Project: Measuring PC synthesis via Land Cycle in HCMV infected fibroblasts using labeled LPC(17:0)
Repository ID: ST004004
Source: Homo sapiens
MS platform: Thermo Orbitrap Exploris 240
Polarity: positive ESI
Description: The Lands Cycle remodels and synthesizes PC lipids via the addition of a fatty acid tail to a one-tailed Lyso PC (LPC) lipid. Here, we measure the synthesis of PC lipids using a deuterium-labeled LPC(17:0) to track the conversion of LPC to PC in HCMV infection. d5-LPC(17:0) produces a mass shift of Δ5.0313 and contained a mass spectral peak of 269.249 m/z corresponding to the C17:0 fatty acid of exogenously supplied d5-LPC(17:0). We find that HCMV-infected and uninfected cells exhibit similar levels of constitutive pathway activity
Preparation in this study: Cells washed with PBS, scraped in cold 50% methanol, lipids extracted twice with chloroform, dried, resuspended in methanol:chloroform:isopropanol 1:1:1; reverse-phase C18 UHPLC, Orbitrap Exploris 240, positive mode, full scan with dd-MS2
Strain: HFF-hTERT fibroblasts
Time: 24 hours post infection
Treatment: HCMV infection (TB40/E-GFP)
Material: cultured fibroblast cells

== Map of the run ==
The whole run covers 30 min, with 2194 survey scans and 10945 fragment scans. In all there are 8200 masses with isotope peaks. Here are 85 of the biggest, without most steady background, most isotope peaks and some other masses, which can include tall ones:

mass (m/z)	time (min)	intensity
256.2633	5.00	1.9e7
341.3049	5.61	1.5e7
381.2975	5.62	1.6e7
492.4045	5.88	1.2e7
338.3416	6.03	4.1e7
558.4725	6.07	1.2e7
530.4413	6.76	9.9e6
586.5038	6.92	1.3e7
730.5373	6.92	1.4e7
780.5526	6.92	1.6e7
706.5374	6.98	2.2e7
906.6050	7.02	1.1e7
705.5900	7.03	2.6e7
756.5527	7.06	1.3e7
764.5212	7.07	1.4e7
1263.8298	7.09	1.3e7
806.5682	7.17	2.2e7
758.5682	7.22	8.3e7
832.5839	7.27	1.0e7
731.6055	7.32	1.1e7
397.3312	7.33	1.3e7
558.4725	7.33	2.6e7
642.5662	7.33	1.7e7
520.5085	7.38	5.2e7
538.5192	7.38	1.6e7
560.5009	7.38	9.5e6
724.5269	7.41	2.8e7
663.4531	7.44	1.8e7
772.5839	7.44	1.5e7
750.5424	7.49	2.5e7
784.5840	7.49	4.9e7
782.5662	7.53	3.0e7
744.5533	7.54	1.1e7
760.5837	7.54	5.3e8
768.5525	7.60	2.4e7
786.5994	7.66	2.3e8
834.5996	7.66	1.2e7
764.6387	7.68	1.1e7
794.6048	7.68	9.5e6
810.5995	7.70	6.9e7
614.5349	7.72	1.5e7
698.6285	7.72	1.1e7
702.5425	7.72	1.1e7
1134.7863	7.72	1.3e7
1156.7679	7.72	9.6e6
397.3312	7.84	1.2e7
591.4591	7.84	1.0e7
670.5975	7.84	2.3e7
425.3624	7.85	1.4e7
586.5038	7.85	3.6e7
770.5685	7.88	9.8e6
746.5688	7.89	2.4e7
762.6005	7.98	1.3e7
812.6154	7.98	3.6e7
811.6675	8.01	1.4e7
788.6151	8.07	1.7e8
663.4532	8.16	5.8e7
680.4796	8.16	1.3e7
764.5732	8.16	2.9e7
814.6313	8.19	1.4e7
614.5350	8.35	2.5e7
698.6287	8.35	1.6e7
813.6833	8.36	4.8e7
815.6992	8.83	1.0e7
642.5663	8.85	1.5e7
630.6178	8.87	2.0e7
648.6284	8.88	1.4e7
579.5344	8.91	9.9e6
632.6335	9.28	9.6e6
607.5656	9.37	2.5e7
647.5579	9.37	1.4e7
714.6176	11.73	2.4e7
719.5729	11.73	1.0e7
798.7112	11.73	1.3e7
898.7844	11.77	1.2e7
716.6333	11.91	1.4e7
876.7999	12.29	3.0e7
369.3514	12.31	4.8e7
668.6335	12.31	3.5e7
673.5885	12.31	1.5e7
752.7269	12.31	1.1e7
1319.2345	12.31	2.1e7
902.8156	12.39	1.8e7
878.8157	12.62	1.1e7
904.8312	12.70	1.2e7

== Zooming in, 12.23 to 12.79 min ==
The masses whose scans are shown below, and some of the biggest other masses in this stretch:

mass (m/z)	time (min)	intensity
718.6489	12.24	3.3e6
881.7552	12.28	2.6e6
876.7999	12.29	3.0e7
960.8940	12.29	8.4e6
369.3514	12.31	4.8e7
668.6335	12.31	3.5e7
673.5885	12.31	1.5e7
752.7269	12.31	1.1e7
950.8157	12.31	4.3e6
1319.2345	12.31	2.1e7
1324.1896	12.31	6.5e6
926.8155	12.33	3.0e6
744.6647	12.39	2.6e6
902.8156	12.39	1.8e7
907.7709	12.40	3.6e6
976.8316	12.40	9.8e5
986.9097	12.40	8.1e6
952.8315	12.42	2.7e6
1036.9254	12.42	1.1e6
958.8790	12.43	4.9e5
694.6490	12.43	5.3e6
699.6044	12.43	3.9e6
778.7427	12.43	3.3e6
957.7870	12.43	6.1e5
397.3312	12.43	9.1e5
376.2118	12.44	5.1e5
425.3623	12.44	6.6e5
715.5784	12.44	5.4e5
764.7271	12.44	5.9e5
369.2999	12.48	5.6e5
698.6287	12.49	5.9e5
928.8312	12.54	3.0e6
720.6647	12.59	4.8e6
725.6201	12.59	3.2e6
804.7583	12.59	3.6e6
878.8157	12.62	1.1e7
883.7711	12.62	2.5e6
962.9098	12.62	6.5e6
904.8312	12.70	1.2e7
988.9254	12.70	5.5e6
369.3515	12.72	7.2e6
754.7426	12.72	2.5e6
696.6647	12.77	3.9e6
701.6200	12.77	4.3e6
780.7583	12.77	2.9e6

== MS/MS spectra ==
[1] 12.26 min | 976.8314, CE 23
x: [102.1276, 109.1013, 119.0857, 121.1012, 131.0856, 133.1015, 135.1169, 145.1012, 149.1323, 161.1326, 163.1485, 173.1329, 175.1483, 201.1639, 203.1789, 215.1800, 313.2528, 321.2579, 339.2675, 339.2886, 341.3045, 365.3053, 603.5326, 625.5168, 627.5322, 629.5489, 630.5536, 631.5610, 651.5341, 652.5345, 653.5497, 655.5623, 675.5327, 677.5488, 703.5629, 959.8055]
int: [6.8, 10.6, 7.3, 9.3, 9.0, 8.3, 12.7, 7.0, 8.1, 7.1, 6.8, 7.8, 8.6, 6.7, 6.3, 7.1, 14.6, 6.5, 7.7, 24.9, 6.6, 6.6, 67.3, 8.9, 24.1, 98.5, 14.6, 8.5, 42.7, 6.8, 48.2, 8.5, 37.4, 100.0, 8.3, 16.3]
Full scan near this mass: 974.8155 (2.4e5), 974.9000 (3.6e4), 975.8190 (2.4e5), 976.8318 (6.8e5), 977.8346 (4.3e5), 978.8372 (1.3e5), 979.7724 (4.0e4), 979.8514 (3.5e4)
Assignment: [M+NH4]+ of TG 60:8, C63H106O6 (rule-based lipid annotation).
Assigned peaks: m/z 102.1276 C6H16N+; m/z 109.1013 C8H13+; m/z 119.0857 C9H11+; m/z 121.1012 C9H13+; m/z 131.0856 C10H11+; m/z 133.1015 C10H13+; m/z 135.1169 C10H15+; m/z 145.1012 C11H13+; m/z 149.1323 C11H17+; m/z 161.1326 C12H17+; m/z 163.1485 C12H19+; m/z 173.1329 C13H17+; m/z 175.1483 C13H19+; m/z 201.1639 C15H21+; m/z 203.1789 C15H23+; m/z 215.1800 C16H23+; m/z 313.2528 C22H33O+; m/z 321.2579 C24H33+; m/z 339.2675 C24H35O+; m/z 339.2886 C21H39O3+; m/z 341.3045 C21H41O3+; m/z 365.3053 C23H41O3+; m/z 603.5326 C39H71O4+; m/z 629.5489 C41H73O4+; m/z 651.5341 C43H71O4+; m/z 653.5497 C43H73O4+; m/z 675.5327 C45H71O4+; m/z 677.5488 C45H73O4+; m/z 959.8055 C63H107O6+ (NH3 lost)

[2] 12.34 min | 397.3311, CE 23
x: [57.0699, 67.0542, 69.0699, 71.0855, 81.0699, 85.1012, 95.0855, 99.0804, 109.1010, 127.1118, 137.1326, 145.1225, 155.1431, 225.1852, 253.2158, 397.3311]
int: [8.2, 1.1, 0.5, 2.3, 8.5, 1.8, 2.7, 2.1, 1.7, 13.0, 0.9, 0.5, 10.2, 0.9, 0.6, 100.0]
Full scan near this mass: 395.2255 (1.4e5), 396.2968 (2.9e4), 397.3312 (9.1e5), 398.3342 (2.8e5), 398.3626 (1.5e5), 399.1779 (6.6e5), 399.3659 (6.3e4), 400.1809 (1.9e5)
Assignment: The ion is C24H45O4+. Likely class: Fatty Acyls.
Assigned peaks: m/z 57.0699 C4H9+; m/z 67.0542 C5H7+; m/z 71.0855 C5H11+; m/z 81.0699 C6H9+; m/z 85.1012 C6H13+; m/z 95.0855 C7H11+; m/z 99.0804 C6H11O+; m/z 109.1010 C8H13+; m/z 127.1118 C8H15O+; m/z 137.1326 C10H17+; m/z 155.1431 C10H19O+; m/z 225.1852 C14H25O2+; m/z 253.2158 C16H29O2+; m/z 397.3311 precursor

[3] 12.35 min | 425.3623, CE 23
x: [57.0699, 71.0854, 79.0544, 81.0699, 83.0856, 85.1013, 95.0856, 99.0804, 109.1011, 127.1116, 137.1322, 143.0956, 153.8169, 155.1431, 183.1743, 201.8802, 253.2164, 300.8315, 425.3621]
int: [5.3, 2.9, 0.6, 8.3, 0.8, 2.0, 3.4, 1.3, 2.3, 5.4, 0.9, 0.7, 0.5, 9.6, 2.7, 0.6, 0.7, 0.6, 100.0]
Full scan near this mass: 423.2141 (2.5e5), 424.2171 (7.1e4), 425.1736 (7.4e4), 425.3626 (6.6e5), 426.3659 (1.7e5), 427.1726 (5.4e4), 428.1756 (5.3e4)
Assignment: The ion is C26H49O4+. Possibly formed in the source.
Assigned peaks: m/z 57.0699 C4H9+; m/z 71.0854 C5H11+; m/z 79.0544 C6H7+; m/z 81.0699 C6H9+; m/z 83.0856 C6H11+; m/z 85.1013 C6H13+; m/z 95.0856 C7H11+; m/z 99.0804 C6H11O+; m/z 109.1011 C8H13+; m/z 127.1116 C8H15O+; m/z 137.1322 C10H17+; m/z 155.1431 C10H19O+; m/z 183.1743 C12H23O+; m/z 253.2164 C16H29O2+; m/z 425.3621 precursor

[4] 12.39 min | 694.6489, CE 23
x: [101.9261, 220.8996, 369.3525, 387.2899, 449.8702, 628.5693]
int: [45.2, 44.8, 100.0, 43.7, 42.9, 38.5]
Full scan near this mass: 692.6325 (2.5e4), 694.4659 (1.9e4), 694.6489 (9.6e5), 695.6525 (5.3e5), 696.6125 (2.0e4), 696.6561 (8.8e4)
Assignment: Level 3: CE 20:2 | C47H80O2 | [M+NH4]+.
Assigned peaks: m/z 369.3525 C27H45+

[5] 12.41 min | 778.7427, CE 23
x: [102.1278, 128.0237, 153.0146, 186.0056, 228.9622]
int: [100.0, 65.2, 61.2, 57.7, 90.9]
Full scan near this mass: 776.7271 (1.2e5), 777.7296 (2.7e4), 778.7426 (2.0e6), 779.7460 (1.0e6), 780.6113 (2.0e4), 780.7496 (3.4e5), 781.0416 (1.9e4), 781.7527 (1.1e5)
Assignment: Ion formula probably C53H96NO2+. Some main peaks are unassigned, so the spectrum may be mixed.

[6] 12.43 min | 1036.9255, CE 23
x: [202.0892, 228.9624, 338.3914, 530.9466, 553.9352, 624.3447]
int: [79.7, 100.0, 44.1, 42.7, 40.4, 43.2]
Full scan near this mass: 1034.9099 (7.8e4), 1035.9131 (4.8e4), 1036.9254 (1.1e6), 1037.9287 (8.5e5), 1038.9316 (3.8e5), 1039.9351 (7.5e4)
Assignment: Ion formula probably C67H122NO6+. Some main peaks are unassigned, so the spectrum may be mixed.

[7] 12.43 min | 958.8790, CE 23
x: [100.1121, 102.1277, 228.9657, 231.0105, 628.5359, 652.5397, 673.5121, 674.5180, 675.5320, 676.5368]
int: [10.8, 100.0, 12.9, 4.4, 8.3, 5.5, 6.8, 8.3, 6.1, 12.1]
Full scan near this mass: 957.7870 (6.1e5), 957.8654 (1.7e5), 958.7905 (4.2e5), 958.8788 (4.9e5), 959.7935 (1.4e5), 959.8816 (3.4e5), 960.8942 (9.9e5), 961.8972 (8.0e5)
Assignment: The ion is C61H116NO6+. This scan alone may not settle the call.

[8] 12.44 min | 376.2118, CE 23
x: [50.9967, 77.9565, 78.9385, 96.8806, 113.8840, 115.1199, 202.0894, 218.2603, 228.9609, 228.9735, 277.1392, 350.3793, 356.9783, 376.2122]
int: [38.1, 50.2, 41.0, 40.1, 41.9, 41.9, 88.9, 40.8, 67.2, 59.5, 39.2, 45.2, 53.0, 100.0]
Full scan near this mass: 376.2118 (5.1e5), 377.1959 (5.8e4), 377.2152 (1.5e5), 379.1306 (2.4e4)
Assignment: Ion formula probably C21H30NO5+. This scan alone may not settle the call. Some main peaks are unassigned, so the spectrum may be mixed.

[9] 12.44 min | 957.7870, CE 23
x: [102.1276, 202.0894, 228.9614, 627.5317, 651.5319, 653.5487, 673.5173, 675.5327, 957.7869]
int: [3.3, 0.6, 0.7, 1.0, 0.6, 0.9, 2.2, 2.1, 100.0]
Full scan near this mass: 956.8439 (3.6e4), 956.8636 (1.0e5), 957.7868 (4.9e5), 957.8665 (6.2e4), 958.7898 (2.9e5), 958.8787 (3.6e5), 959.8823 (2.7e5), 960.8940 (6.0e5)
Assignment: The ion is C61H106NaO6+. Likely class: Glycerolipids. Another ion of the same compound would help confirm this.
Assigned peaks: m/z 627.5317 C39H72NaO4+; m/z 651.5319 C41H72NaO4+; m/z 673.5173 C43H70NaO4+; m/z 957.7869 precursor

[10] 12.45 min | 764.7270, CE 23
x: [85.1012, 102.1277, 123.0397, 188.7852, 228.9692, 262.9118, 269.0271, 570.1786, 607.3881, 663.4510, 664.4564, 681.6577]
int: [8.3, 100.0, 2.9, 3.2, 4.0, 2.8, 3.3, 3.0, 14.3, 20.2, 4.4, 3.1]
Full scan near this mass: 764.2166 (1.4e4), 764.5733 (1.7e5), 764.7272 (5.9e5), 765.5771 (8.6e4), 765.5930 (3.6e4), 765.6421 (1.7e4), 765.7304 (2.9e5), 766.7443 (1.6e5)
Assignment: No confident match or formula.

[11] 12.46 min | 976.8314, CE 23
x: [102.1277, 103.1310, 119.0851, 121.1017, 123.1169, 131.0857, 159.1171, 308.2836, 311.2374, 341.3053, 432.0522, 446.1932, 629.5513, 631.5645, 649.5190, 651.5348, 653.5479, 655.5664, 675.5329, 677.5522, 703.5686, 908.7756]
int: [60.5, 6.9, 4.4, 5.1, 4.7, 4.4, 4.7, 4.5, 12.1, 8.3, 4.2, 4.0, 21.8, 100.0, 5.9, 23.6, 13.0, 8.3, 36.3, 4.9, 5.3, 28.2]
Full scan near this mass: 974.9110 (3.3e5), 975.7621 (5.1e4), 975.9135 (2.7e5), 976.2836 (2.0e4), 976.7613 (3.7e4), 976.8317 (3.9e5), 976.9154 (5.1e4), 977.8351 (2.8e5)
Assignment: The ion is C63H110NO6+.
Assigned peaks: m/z 119.0851 C9H11+; m/z 121.1017 C9H13+; m/z 123.1169 C9H15+; m/z 131.0857 C10H11+; m/z 159.1171 C12H15+; m/z 311.2374 C22H31O+; m/z 341.3053 C21H41O3+; m/z 629.5513 C41H73O4+; m/z 631.5645 C41H75O4+; m/z 649.5190 C43H69O4+; m/z 651.5348 C43H71O4+; m/z 655.5664 C43H75O4+; m/z 675.5329 C45H71O4+

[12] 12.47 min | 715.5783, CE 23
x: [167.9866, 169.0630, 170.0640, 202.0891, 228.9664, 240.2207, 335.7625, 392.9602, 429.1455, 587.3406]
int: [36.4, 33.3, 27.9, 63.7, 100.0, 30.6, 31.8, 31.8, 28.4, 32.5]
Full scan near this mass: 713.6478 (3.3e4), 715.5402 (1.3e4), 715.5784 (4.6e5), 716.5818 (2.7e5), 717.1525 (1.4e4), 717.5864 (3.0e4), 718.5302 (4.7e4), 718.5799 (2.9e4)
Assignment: Elutes with scan 4, and the two masses fit one molecule, C47H80O2, as [M+NH4]+ there and [M+K]+ here. So this ion is probably C47H80KO2+.

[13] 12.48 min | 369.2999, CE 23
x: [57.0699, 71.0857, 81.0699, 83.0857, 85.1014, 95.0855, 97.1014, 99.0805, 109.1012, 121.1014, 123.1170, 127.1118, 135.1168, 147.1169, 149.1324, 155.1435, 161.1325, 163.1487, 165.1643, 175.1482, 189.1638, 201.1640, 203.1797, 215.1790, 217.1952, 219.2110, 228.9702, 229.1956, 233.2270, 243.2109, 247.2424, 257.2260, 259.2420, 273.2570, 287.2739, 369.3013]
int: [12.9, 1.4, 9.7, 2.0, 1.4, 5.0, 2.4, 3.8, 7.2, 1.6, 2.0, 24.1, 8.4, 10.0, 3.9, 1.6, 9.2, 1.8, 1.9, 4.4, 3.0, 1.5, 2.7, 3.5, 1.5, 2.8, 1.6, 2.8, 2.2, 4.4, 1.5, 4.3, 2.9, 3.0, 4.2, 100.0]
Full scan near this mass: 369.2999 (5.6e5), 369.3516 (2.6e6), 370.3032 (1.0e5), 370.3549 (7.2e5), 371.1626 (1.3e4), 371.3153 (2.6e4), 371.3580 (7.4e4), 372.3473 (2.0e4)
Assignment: Ion formula probably C22H41O4+. The spectrum may be mixed.
Assigned peaks: m/z 57.0699 C4H9+; m/z 71.0857 C5H11+; m/z 81.0699 C6H9+; m/z 83.0857 C6H11+; m/z 85.1014 C6H13+; m/z 95.0855 C7H11+; m/z 97.1014 C7H13+; m/z 99.0805 C6H11O+; m/z 109.1012 C8H13+; m/z 121.1014 C9H13+; m/z 123.1170 C9H15+; m/z 127.1118 C8H15O+; m/z 135.1168 C10H15+; m/z 147.1169 C11H15+; m/z 149.1324 C11H17+; m/z 155.1435 C10H19O+; m/z 161.1325 C12H17+; m/z 163.1487 C12H19+; m/z 165.1643 C12H21+; m/z 175.1482 C13H19+; m/z 189.1638 C14H21+; m/z 201.1640 C15H21+; m/z 219.2110 C16H27+; m/z 233.2270 C17H29+; m/z 247.2424 C18H31+; m/z 257.2260 C19H29+; m/z 259.2420 C19H31+; m/z 273.2570 C20H33+; m/z 287.2739 C21H35+; m/z 369.3013 precursor

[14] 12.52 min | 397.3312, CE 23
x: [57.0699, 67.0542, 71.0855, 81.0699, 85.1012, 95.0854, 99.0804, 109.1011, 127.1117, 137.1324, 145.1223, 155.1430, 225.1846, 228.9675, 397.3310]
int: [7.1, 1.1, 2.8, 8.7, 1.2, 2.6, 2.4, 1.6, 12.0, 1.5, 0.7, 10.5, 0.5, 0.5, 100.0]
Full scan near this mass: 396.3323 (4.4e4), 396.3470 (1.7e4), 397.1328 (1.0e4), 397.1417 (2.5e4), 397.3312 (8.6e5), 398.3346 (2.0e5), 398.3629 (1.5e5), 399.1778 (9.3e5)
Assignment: The ion is C24H45O4+. Possibly formed in the source.
Assigned peaks: m/z 57.0699 C4H9+; m/z 67.0542 C5H7+; m/z 71.0855 C5H11+; m/z 81.0699 C6H9+; m/z 85.1012 C6H13+; m/z 95.0854 C7H11+; m/z 99.0804 C6H11O+; m/z 109.1011 C8H13+; m/z 127.1117 C8H15O+; m/z 137.1324 C10H17+; m/z 145.1223 C8H17O2+; m/z 155.1430 C10H19O+; m/z 225.1846 C14H25O2+; m/z 397.3310 precursor

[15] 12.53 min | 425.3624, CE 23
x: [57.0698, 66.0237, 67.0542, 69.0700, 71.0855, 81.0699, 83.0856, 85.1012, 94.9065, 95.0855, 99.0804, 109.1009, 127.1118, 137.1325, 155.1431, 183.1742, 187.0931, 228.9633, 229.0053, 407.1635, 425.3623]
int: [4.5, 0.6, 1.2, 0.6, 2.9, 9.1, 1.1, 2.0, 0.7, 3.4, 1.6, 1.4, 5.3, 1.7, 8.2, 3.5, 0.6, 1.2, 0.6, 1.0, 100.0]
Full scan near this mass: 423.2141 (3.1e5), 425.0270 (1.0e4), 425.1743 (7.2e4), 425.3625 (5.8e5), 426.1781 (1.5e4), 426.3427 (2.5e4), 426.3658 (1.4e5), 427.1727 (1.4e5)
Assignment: The ion is C26H49O4+.
Assigned peaks: m/z 57.0698 C4H9+; m/z 67.0542 C5H7+; m/z 69.0700 C5H9+; m/z 71.0855 C5H11+; m/z 81.0699 C6H9+; m/z 83.0856 C6H11+; m/z 85.1012 C6H13+; m/z 95.0855 C7H11+; m/z 99.0804 C6H11O+; m/z 109.1009 C8H13+; m/z 127.1118 C8H15O+; m/z 137.1325 C10H17+; m/z 155.1431 C10H19O+; m/z 183.1742 C12H23O+; m/z 425.3623 precursor

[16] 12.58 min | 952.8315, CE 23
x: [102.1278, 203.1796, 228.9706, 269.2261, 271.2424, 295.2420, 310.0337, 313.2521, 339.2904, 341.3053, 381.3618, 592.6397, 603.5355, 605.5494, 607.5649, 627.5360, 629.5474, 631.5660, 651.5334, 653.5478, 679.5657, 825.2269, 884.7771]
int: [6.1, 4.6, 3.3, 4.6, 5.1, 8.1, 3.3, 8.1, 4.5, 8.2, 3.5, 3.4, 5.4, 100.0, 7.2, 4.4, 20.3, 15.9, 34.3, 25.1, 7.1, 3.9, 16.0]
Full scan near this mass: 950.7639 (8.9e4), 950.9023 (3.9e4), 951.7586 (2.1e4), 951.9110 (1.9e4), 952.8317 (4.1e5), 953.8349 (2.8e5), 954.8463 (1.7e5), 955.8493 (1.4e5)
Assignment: [M+NH4]+ of TG 58:6, C61H106O6 (rule-based lipid annotation). Sum composition; the individual chains are not resolved.
Assigned peaks: m/z 102.1278 C6H16N+; m/z 203.1796 C15H23+; m/z 269.2261 C20H29+; m/z 271.2424 C20H31+; m/z 295.2420 C22H31+; m/z 313.2521 C22H33O+; m/z 341.3053 C21H41O3+; m/z 603.5355 C39H71O4+; m/z 605.5494 C39H73O4+; m/z 607.5649 C39H75O4+; m/z 627.5360 C41H71O4+; m/z 631.5660 C41H75O4+; m/z 651.5334 C43H71O4+; m/z 679.5657 C45H75O4+

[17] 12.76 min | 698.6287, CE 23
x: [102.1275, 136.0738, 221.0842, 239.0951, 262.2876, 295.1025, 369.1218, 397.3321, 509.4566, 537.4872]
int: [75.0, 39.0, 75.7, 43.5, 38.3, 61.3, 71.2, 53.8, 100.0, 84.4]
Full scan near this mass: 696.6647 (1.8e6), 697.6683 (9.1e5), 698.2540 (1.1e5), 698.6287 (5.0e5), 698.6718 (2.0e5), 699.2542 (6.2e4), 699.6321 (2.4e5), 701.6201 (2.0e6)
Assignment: The ion is C42H84NO6+. Likely class: Glycerolipids.
Assigned peaks: m/z 397.3321 C24H45O4+; m/z 509.4566 C32H61O4+; m/z 537.4872 C34H65O4+

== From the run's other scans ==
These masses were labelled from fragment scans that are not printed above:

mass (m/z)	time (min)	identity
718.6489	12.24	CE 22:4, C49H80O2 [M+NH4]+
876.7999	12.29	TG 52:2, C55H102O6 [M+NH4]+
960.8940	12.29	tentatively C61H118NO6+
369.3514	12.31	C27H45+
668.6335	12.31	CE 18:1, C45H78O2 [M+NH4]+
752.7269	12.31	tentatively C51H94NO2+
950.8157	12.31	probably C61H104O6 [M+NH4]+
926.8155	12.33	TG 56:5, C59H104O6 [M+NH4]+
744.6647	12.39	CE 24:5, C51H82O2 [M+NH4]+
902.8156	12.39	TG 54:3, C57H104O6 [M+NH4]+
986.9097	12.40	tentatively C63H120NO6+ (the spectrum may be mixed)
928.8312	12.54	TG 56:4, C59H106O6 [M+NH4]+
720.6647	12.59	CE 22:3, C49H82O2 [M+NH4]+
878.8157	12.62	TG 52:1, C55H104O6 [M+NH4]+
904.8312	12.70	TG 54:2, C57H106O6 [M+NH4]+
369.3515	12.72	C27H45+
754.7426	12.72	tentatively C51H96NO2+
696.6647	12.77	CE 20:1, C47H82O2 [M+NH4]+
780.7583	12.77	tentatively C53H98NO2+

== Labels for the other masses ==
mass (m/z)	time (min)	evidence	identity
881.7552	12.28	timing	probably [M+Na]+ of the molecule that gives 876.7999 (TG 52:2)
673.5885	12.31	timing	probably [M+Na]+ of the molecule that gives 668.6335 (CE 18:1)
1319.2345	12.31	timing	probably [2M+NH4]+ of the molecule that gives 668.6335 (CE 18:1)
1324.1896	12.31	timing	probably [2M+Na]+ of the molecule that gives 668.6335 (CE 18:1)
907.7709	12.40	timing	probably [M+Na]+ of the molecule that gives 902.8156 (TG 54:3)
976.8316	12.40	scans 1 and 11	TG 60:8, C63H106O6 [M+NH4]+
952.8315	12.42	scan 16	TG 58:6, C61H106O6 [M+NH4]+
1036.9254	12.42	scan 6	tentatively C67H122NO6+ (the spectrum may be mixed)
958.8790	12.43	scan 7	probably C61H116NO6+
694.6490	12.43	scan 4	CE 20:2, C47H80O2 [M+NH4]+
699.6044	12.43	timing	probably [M+Na]+ of the molecule that gives 694.6490 (CE 20:2)
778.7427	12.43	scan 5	tentatively C53H96NO2+ (the spectrum may be mixed)
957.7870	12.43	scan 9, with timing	probably [M+Na]+ of the molecule that gives 952.8315 (TG 58:6)
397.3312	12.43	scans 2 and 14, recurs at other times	C24H45O4+ (perhaps background, or a peak's tail)
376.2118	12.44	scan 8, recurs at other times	tentatively C21H30NO5+ (the spectrum may be mixed) (perhaps background, or a peak's tail)
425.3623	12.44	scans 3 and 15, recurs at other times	C26H49O4+ (perhaps background, or a peak's tail)
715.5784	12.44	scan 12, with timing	probably [M+K]+ of the molecule that gives 694.6490 (CE 20:2)
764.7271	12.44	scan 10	not assigned
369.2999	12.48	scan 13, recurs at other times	tentatively C22H41O4+ (the spectrum may be mixed) (perhaps background, or a peak's tail)
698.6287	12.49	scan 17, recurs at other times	C42H84NO6+ (perhaps background, or a peak's tail)
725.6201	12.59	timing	probably [M+Na]+ of the molecule that gives 720.6647 (CE 22:3)
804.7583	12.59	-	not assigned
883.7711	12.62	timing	probably [M+Na]+ of the molecule that gives 878.8157 (TG 52:1)
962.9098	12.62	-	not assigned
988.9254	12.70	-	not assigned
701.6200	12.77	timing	probably [M+Na]+ of the molecule that gives 696.6647 (CE 20:1)

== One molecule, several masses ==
- At 12.29 min, 2 masses probably come from one molecule, TG 52:2 (C55H102O6): 876.7999 [M+NH4]+ and 881.7552 [M+Na]+.
- At 12.31 min, 4 masses probably come from one molecule, CE 18:1 (C45H78O2): 668.6335 [M+NH4]+, 673.5885 [M+Na]+, 1324.1896 [2M+Na]+ and 1319.2345 [2M+NH4]+.
- At 12.39 min, 2 masses probably come from one molecule, TG 54:3 (C57H104O6): 902.8156 [M+NH4]+ and 907.7709 [M+Na]+.
- At 12.42 min, 2 masses probably come from one molecule, TG 58:6 (C61H106O6): 952.8315 [M+NH4]+ and 957.7870 [M+Na]+.
- At 12.43 min, 3 masses probably come from one molecule, CE 20:2 (C47H80O2): 694.6490 [M+NH4]+, 699.6044 [M+Na]+ and 715.5784 [M+K]+.
- At 12.59 min, 2 masses probably come from one molecule, CE 22:3 (C49H82O2): 720.6647 [M+NH4]+ and 725.6201 [M+Na]+.
- At 12.62 min, 2 masses probably come from one molecule, TG 52:1 (C55H104O6): 878.8157 [M+NH4]+ and 883.7711 [M+Na]+.
- At 12.77 min, 2 masses probably come from one molecule, CE 20:1 (C47H82O2): 696.6647 [M+NH4]+ and 701.6200 [M+Na]+.